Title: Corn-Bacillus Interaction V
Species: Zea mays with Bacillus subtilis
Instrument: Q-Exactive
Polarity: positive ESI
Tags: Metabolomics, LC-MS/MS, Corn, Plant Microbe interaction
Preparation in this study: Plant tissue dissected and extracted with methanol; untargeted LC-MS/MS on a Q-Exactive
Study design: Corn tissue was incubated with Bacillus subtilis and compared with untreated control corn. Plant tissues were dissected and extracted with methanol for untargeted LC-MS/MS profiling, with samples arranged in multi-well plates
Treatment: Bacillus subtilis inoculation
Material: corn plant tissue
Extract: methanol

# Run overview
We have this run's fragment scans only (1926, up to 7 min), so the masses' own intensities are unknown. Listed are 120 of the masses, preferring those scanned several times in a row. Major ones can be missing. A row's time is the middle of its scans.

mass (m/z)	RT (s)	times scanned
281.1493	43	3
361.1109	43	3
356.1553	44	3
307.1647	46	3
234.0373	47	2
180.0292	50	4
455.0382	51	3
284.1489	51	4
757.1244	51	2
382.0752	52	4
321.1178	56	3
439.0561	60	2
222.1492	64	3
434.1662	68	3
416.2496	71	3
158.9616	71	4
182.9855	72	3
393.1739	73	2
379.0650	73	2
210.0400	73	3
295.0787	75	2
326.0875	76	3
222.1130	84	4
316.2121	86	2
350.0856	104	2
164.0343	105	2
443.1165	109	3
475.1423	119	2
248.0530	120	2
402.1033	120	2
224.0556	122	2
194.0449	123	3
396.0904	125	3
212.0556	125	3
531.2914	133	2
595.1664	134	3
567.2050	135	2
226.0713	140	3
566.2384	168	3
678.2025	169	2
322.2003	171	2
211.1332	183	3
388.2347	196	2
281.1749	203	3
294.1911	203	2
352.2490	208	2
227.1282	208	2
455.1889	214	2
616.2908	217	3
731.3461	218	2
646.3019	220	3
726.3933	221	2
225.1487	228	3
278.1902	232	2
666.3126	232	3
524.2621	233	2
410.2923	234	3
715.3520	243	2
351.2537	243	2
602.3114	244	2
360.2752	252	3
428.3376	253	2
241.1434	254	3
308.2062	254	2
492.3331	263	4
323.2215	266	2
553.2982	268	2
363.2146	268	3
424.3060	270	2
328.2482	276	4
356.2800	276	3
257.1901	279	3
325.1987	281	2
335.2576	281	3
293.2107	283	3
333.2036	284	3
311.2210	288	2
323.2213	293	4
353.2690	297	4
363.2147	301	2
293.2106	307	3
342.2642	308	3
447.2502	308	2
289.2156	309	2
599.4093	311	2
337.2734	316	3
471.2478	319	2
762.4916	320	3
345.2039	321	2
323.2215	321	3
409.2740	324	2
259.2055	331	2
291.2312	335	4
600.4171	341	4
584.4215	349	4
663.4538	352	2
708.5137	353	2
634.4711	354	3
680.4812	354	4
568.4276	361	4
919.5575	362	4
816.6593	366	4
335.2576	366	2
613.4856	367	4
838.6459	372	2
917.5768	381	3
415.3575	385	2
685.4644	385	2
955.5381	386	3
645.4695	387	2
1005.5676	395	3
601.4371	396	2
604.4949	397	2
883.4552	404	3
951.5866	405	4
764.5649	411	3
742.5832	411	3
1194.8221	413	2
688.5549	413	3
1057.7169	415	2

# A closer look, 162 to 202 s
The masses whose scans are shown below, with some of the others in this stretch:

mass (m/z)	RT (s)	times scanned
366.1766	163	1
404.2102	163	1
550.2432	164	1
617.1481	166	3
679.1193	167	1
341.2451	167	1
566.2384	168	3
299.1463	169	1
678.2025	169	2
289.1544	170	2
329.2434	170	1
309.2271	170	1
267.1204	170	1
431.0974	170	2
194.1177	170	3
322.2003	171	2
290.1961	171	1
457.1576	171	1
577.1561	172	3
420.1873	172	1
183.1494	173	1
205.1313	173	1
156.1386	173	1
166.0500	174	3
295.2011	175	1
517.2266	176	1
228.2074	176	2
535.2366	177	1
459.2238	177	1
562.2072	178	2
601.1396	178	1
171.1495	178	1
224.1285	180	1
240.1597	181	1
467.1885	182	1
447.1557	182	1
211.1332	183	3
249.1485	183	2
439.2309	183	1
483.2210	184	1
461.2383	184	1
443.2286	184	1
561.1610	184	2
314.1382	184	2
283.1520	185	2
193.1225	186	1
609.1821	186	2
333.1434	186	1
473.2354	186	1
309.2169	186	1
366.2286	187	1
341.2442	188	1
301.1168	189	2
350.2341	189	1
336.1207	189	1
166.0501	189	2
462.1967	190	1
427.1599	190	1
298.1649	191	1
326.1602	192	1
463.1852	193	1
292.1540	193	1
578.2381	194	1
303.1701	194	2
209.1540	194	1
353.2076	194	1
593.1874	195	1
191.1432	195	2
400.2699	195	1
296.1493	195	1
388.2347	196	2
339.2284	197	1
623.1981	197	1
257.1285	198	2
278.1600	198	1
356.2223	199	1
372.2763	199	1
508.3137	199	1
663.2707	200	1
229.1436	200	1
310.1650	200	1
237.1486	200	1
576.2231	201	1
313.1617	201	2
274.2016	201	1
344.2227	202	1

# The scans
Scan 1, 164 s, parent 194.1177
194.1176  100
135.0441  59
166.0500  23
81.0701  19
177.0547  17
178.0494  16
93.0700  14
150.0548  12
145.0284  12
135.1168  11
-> Fragments: 135.0441 C8H7O2+, 81.0701 C6H9+. Likely formula C11H15NO2 ([M+H]+, ion C11H16NO2+).

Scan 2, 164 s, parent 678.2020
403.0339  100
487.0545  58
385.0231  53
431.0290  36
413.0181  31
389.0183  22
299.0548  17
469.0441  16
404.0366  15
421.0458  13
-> Assigned product ions: 403.0339 C11H15O16+, 385.0231 C11H13O15+. Likely formula C31H35NO16 ([M+H]+, ion C31H36NO16+).

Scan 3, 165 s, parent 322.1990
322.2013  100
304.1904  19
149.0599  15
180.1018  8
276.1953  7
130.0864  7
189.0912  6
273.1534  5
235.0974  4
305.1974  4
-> Not annotated.

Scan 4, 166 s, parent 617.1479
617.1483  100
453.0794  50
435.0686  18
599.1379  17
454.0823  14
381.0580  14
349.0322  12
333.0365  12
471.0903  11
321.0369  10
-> Fragment formulas: 453.0794 C21H18NaO10+, 435.0686 C21H16NaO9+. [M+Na]+ of C27H30O15; probably 2''-O-rhamnosylisoorietin, CC1OC(OC2C(c3c(O)cc4oc(-c5ccc(O)c(O)c5)cc(=O)c4c3O)OC(CO)C(O)C2O)C(O)C(O)C1O or a near isomer.
Structure candidates for C27H30O15 [M+Na]+, most likely first:
- 2''-O-rhamnosylisoorietin, CC1OC(OC2C(c3c(O)cc4oc(-c5ccc(O)c(O)c5)cc(=O)c4c3O)OC(CO)C(O)C2O)C(O)C(O)C1O (0.33)
- Orientin 2''-O-rhamnoside, CC1OC(OC2C(c3c(O)cc(O)c4c(=O)cc(-c5ccc(O)c(O)c5)oc34)OC(CO)C(O)C2O)C(O)C(O)C1O (0.04)
- other (0.63)

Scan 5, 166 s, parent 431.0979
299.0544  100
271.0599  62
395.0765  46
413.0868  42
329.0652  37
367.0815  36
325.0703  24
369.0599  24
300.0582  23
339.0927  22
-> Fragment formulas: 299.0544 C16H11O6+, 271.0599 C15H11O5+. Likely formula C21H18O10 ([M+H]+, ion C21H19O10+). Class: Flavonoids.
Structure candidates for C21H18O10 [M+H]+, most likely first:
- Derhamnosylmaysin, CC1OC(c2c(O)cc3oc(-c4ccc(O)c(O)c4)cc(=O)c3c2O)C(O)C(O)C1=O (0.12)
- other (0.88)

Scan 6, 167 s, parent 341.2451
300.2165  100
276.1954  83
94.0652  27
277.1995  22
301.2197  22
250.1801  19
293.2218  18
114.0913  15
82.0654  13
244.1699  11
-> Candidate ion formulas, none certain: C18H33N2O4+ 0.09. By mass alone: 94.0652 C6H8N+, 82.0654 C5H8N+.

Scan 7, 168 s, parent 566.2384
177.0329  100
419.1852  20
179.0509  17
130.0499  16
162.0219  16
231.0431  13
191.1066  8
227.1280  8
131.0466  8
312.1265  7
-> By mass alone: 130.0499 C5H8NO3+.

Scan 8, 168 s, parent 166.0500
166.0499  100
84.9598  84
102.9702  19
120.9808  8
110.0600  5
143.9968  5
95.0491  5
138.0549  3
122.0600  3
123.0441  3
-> Probably not a sample metabolite as such: calcium adduct ion, CaC2H12N3O3+.

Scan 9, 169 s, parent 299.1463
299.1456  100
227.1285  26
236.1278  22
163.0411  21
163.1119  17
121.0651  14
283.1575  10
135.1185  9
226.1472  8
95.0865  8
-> By mass alone: 121.0651 C8H9O+, 95.0865 C7H11+.

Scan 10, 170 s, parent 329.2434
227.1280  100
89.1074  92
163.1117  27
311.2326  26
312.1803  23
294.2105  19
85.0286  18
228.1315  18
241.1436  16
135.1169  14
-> Likely formula C17H32N2O4 ([M+H]+, ion C17H33N2O4+).

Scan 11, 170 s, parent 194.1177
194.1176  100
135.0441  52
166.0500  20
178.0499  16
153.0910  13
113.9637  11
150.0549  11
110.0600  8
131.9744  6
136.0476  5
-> Peaks explained: 153.0910 C9H13O2+, 150.0549 C8H8NO2+, 135.0441 C8H7O2+. Likely formula C11H15NO2 ([M+H]+, ion C11H16NO2+).

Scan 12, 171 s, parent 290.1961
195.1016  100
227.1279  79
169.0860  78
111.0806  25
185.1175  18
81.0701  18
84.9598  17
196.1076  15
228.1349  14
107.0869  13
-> Fragment formulas: 227.1279 C12H19O4+, 195.1016 C11H15O3+. Likely formula C14H24O5 ([M+NH4]+, ion C14H28NO5+).

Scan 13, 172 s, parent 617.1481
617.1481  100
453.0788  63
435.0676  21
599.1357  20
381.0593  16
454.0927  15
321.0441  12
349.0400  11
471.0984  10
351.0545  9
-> Best ion formula, uncertain: C27H30NaO15+. This scan alone may not settle the call.

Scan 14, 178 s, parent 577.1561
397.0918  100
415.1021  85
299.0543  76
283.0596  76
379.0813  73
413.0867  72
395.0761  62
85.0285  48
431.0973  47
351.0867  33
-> Likely formula C27H28O14 ([M+H]+, ion C27H29O14+). Class: Flavonoids.

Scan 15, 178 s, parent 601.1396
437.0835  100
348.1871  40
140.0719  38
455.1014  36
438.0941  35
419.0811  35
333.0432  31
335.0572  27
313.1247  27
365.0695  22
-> Candidate ion formulas, none certain: C19H30N4O16P+ 0.11.

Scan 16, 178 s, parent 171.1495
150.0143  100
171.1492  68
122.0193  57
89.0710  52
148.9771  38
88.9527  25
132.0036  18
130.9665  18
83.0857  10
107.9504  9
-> Best ion formula, uncertain: C9H19N2O+. This spectrum alone may not be enough to confirm it. Some main peaks are unassigned, so the spectrum may be mixed.

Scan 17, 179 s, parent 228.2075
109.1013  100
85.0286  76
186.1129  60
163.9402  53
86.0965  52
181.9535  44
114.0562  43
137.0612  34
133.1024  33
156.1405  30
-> Best ion formula, uncertain: C12H26N3O+. This scan alone may not settle the call.

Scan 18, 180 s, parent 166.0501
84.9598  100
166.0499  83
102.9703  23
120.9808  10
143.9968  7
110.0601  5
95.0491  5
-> Probably not a sample metabolite as such: calcium adduct ion, CaC2H12N3O3+.

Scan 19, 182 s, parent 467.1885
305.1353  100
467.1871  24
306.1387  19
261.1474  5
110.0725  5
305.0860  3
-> Likely formula C21H32O10 ([M+Na]+, ion C21H32NaO10+).

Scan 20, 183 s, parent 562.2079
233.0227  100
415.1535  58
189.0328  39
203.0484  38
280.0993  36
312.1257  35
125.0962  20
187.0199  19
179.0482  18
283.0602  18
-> Unknown.

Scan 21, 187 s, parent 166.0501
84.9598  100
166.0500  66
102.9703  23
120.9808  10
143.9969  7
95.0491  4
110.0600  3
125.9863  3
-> Probably not a sample metabolite as such: calcium adduct ion, CaC2H12N3O3+.

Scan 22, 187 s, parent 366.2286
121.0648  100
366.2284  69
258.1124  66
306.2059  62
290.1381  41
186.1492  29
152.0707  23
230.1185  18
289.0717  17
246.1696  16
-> Assigned product ions: 306.2059 C18H28NO3+, 186.1492 C10H20NO2+, 121.0648 C8H9O+. Best ion formula, uncertain: C20H32NO5+.

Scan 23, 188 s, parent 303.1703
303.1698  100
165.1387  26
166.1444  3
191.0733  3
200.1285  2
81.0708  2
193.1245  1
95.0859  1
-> Likely formula C17H22N2O3 ([M+H]+, ion C17H23N2O3+). This scan alone may not settle the call.

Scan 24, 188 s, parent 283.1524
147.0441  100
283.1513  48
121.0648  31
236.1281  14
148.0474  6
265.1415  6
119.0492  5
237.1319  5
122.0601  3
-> Assigned product ions: 265.1415 C13H22NaO4+, 121.0648 C8H9O+, 119.0492 C8H7O+. Likely formula C13H24O5 ([M+Na]+, ion C13H24NaO5+).

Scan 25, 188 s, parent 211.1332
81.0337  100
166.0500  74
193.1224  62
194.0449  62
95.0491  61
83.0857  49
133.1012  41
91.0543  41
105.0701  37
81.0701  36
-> Assigned ions: 193.1224 C12H17O2+, 105.0701 C8H9+, 95.0491 C6H7O+, 91.0543 C7H7+, 83.0857 C6H11+, 81.0337 C5H5O+. [M+H]+ of C12H18O3; best candidate, uncertain: 2-furan-octanoic acid, O=C(O)CCCCCCCc1ccco1.
Structure candidates for C12H18O3 [M+H]+, most likely first:
- 2-furan-octanoic acid, O=C(O)CCCCCCCc1ccco1 (0.52)
- other (0.48)

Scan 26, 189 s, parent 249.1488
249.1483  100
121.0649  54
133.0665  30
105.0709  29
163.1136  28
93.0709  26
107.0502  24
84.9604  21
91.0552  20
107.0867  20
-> Fragments: 121.0649 C8H9O+, 105.0709 C8H9+, 93.0709 C7H9+, 91.0552 C7H7+. Ion formula C15H21O3+; adduct and structure open.

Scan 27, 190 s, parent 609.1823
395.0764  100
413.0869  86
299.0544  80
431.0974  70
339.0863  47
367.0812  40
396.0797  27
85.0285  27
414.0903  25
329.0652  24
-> Peaks explained: 413.0869 C21H17O9+, 299.0544 C16H11O6+. Likely formula C28H32O15 ([M+H]+, ion C28H33O15+).

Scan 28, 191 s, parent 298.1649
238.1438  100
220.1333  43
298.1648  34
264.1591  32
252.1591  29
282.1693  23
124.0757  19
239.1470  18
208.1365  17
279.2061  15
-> Assigned product ions: 252.1591 C14H22NO3+, 238.1438 C13H20NO3+, 220.1333 C13H18NO2+, 124.0757 C7H10NO+. Ion formula C15H24NO5+; adduct and structure open.

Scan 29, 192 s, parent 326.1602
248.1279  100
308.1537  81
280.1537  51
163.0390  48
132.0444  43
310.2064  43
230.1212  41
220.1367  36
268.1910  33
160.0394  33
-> Assigned ions: 280.1537 C15H22NO4+, 248.1279 C14H18NO3+, 163.0390 C9H7O3+, 132.0444 C8H6NO+. Ion formula C16H24NO6+; adduct and structure open.

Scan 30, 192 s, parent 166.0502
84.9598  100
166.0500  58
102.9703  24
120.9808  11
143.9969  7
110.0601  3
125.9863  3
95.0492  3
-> Probably not a sample metabolite as such: calcium adduct ion, CaC2H12N3O3+.

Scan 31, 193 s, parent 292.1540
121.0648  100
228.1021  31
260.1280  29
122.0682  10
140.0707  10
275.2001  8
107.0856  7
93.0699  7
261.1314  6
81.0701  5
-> Peaks explained: 260.1280 C15H18NO3+, 228.1021 C14H14NO2+, 140.0707 C7H10NO2+, 121.0648 C8H9O+, 107.0856 C8H11+, 93.0699 C7H9+. Likely formula C16H21NO4 ([M+H]+, ion C16H22NO4+).

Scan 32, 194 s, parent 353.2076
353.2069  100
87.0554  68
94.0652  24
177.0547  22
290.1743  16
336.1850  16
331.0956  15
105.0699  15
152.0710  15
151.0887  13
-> Best ion formula, uncertain: C18H29N2O5+. This ion alone may not settle the call.

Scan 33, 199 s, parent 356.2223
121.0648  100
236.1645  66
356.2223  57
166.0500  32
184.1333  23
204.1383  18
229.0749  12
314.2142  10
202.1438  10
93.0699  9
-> Peaks explained: 236.1645 C14H22NO2+, 121.0648 C8H9O+. Ion formula C22H30NO3+; adduct and structure open.

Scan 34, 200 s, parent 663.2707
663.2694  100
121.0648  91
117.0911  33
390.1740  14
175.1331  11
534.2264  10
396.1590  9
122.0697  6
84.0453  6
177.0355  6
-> Precursor loses C5H7NO3 to 534.2264. By mass alone: 84.0453 C4H6NO+.

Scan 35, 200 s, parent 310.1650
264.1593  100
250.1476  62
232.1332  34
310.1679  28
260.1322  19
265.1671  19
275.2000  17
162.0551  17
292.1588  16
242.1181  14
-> Fragments: 264.1593 C15H22NO3+, 232.1332 C14H18NO2+, 162.0551 C9H8NO2+. Ion formula C16H24NO5+; adduct and structure open.

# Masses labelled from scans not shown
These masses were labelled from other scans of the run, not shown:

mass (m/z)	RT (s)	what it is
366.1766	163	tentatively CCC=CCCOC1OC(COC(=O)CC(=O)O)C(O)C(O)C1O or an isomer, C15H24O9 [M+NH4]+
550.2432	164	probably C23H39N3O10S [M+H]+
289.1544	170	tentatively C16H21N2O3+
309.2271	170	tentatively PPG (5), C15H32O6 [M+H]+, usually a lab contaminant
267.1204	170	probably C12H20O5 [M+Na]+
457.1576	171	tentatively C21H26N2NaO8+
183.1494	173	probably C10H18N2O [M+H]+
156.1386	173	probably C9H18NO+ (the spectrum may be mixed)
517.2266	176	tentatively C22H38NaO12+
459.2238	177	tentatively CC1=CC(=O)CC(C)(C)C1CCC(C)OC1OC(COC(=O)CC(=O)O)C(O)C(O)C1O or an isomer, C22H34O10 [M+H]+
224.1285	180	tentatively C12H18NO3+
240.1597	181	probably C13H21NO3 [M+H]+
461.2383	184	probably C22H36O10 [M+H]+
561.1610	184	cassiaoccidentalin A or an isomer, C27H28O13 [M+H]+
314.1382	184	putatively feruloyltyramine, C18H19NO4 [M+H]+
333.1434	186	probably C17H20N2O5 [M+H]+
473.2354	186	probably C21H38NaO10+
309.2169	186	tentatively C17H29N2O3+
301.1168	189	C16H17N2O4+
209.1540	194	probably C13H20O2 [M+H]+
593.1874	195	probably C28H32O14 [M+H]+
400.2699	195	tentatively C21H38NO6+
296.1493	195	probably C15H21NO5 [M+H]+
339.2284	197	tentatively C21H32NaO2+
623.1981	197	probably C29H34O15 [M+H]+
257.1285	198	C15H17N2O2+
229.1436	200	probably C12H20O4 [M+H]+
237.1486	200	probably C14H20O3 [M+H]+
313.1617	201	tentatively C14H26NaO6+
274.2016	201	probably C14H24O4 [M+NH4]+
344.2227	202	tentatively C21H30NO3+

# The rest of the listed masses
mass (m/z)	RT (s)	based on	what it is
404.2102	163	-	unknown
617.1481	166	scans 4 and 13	likely 2''-O-rhamnosylisoorietin or an isomer, C27H30O15 [M+Na]+
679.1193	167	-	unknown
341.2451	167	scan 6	unknown
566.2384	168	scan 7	unknown
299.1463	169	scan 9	unknown
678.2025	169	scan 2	probably C31H35NO16 [M+H]+
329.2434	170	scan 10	probably C17H32N2O4 [M+H]+
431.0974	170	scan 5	probably C21H18O10 [M+H]+
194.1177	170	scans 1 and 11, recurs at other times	probably C11H15NO2 [M+H]+ (perhaps background, or a peak's tail)
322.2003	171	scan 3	unknown
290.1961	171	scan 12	probably C14H24O5 [M+NH4]+
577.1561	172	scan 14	probably C27H28O14 [M+H]+
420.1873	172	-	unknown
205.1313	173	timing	probably [M+Na]+ of the molecule that gives 183.1494 (C10H18N2O)
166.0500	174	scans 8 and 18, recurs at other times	probably a calcium adduct ion (perhaps background, or a peak's tail)
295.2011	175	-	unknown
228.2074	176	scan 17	tentatively C12H26N3O+
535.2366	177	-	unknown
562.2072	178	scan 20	unknown
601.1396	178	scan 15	unknown
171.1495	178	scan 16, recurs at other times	tentatively C9H19N2O+ (the spectrum may be mixed) (perhaps background, or a peak's tail)
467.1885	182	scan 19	probably C21H32O10 [M+Na]+
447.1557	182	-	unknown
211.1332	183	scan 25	tentatively 2-furan-octanoic acid, C12H18O3 [M+H]+
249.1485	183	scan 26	probably C15H21O3+
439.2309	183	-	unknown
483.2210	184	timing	probably [M+Na]+ of the molecule that gives 461.2383 (C22H36O10)
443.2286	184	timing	probably [M+H-H2O]+ of the molecule that gives 461.2383 (C22H36O10)
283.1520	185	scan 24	probably C13H24O5 [M+Na]+
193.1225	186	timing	probably [M+H-H2O]+ of the molecule that gives 211.1332 (tentatively 2-furan-octanoic acid)
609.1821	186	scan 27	probably C28H32O15 [M+H]+
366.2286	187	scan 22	tentatively C20H32NO5+
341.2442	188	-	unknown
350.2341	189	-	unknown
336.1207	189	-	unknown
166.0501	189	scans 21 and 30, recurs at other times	probably a calcium adduct ion (perhaps background, or a peak's tail)
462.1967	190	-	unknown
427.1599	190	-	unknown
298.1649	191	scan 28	C15H24NO5+
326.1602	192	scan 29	C16H24NO6+
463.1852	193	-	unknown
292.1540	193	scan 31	probably C16H21NO4 [M+H]+
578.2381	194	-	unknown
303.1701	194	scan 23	probably C17H22N2O3 [M+H]+
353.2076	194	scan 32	tentatively C18H29N2O5+
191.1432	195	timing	probably [M+H-H2O]+ of the molecule that gives 209.1540 (C13H20O2)
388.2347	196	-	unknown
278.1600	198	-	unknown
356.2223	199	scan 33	C22H30NO3+
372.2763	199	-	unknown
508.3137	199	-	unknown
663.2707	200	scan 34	unknown
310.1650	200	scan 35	C16H24NO5+
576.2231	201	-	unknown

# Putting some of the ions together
- At 173 s, 2 masses probably come from one molecule, C10H18N2O: 183.1494 [M+H]+ and 205.1313 [M+Na]+.
- At 183 s, 2 masses probably come from one molecule, tentatively 2-furan-octanoic acid (C12H18O3): 211.1332 [M+H]+ and 193.1225 [M+H-H2O]+.
- At 184 s, 3 masses probably come from one molecule, C22H36O10: 461.2383 [M+H]+, 483.2210 [M+Na]+ and 443.2286 [M+H-H2O]+.
- At 194 s, 2 masses probably come from one molecule, C13H20O2: 209.1540 [M+H]+ and 191.1432 [M+H-H2O]+.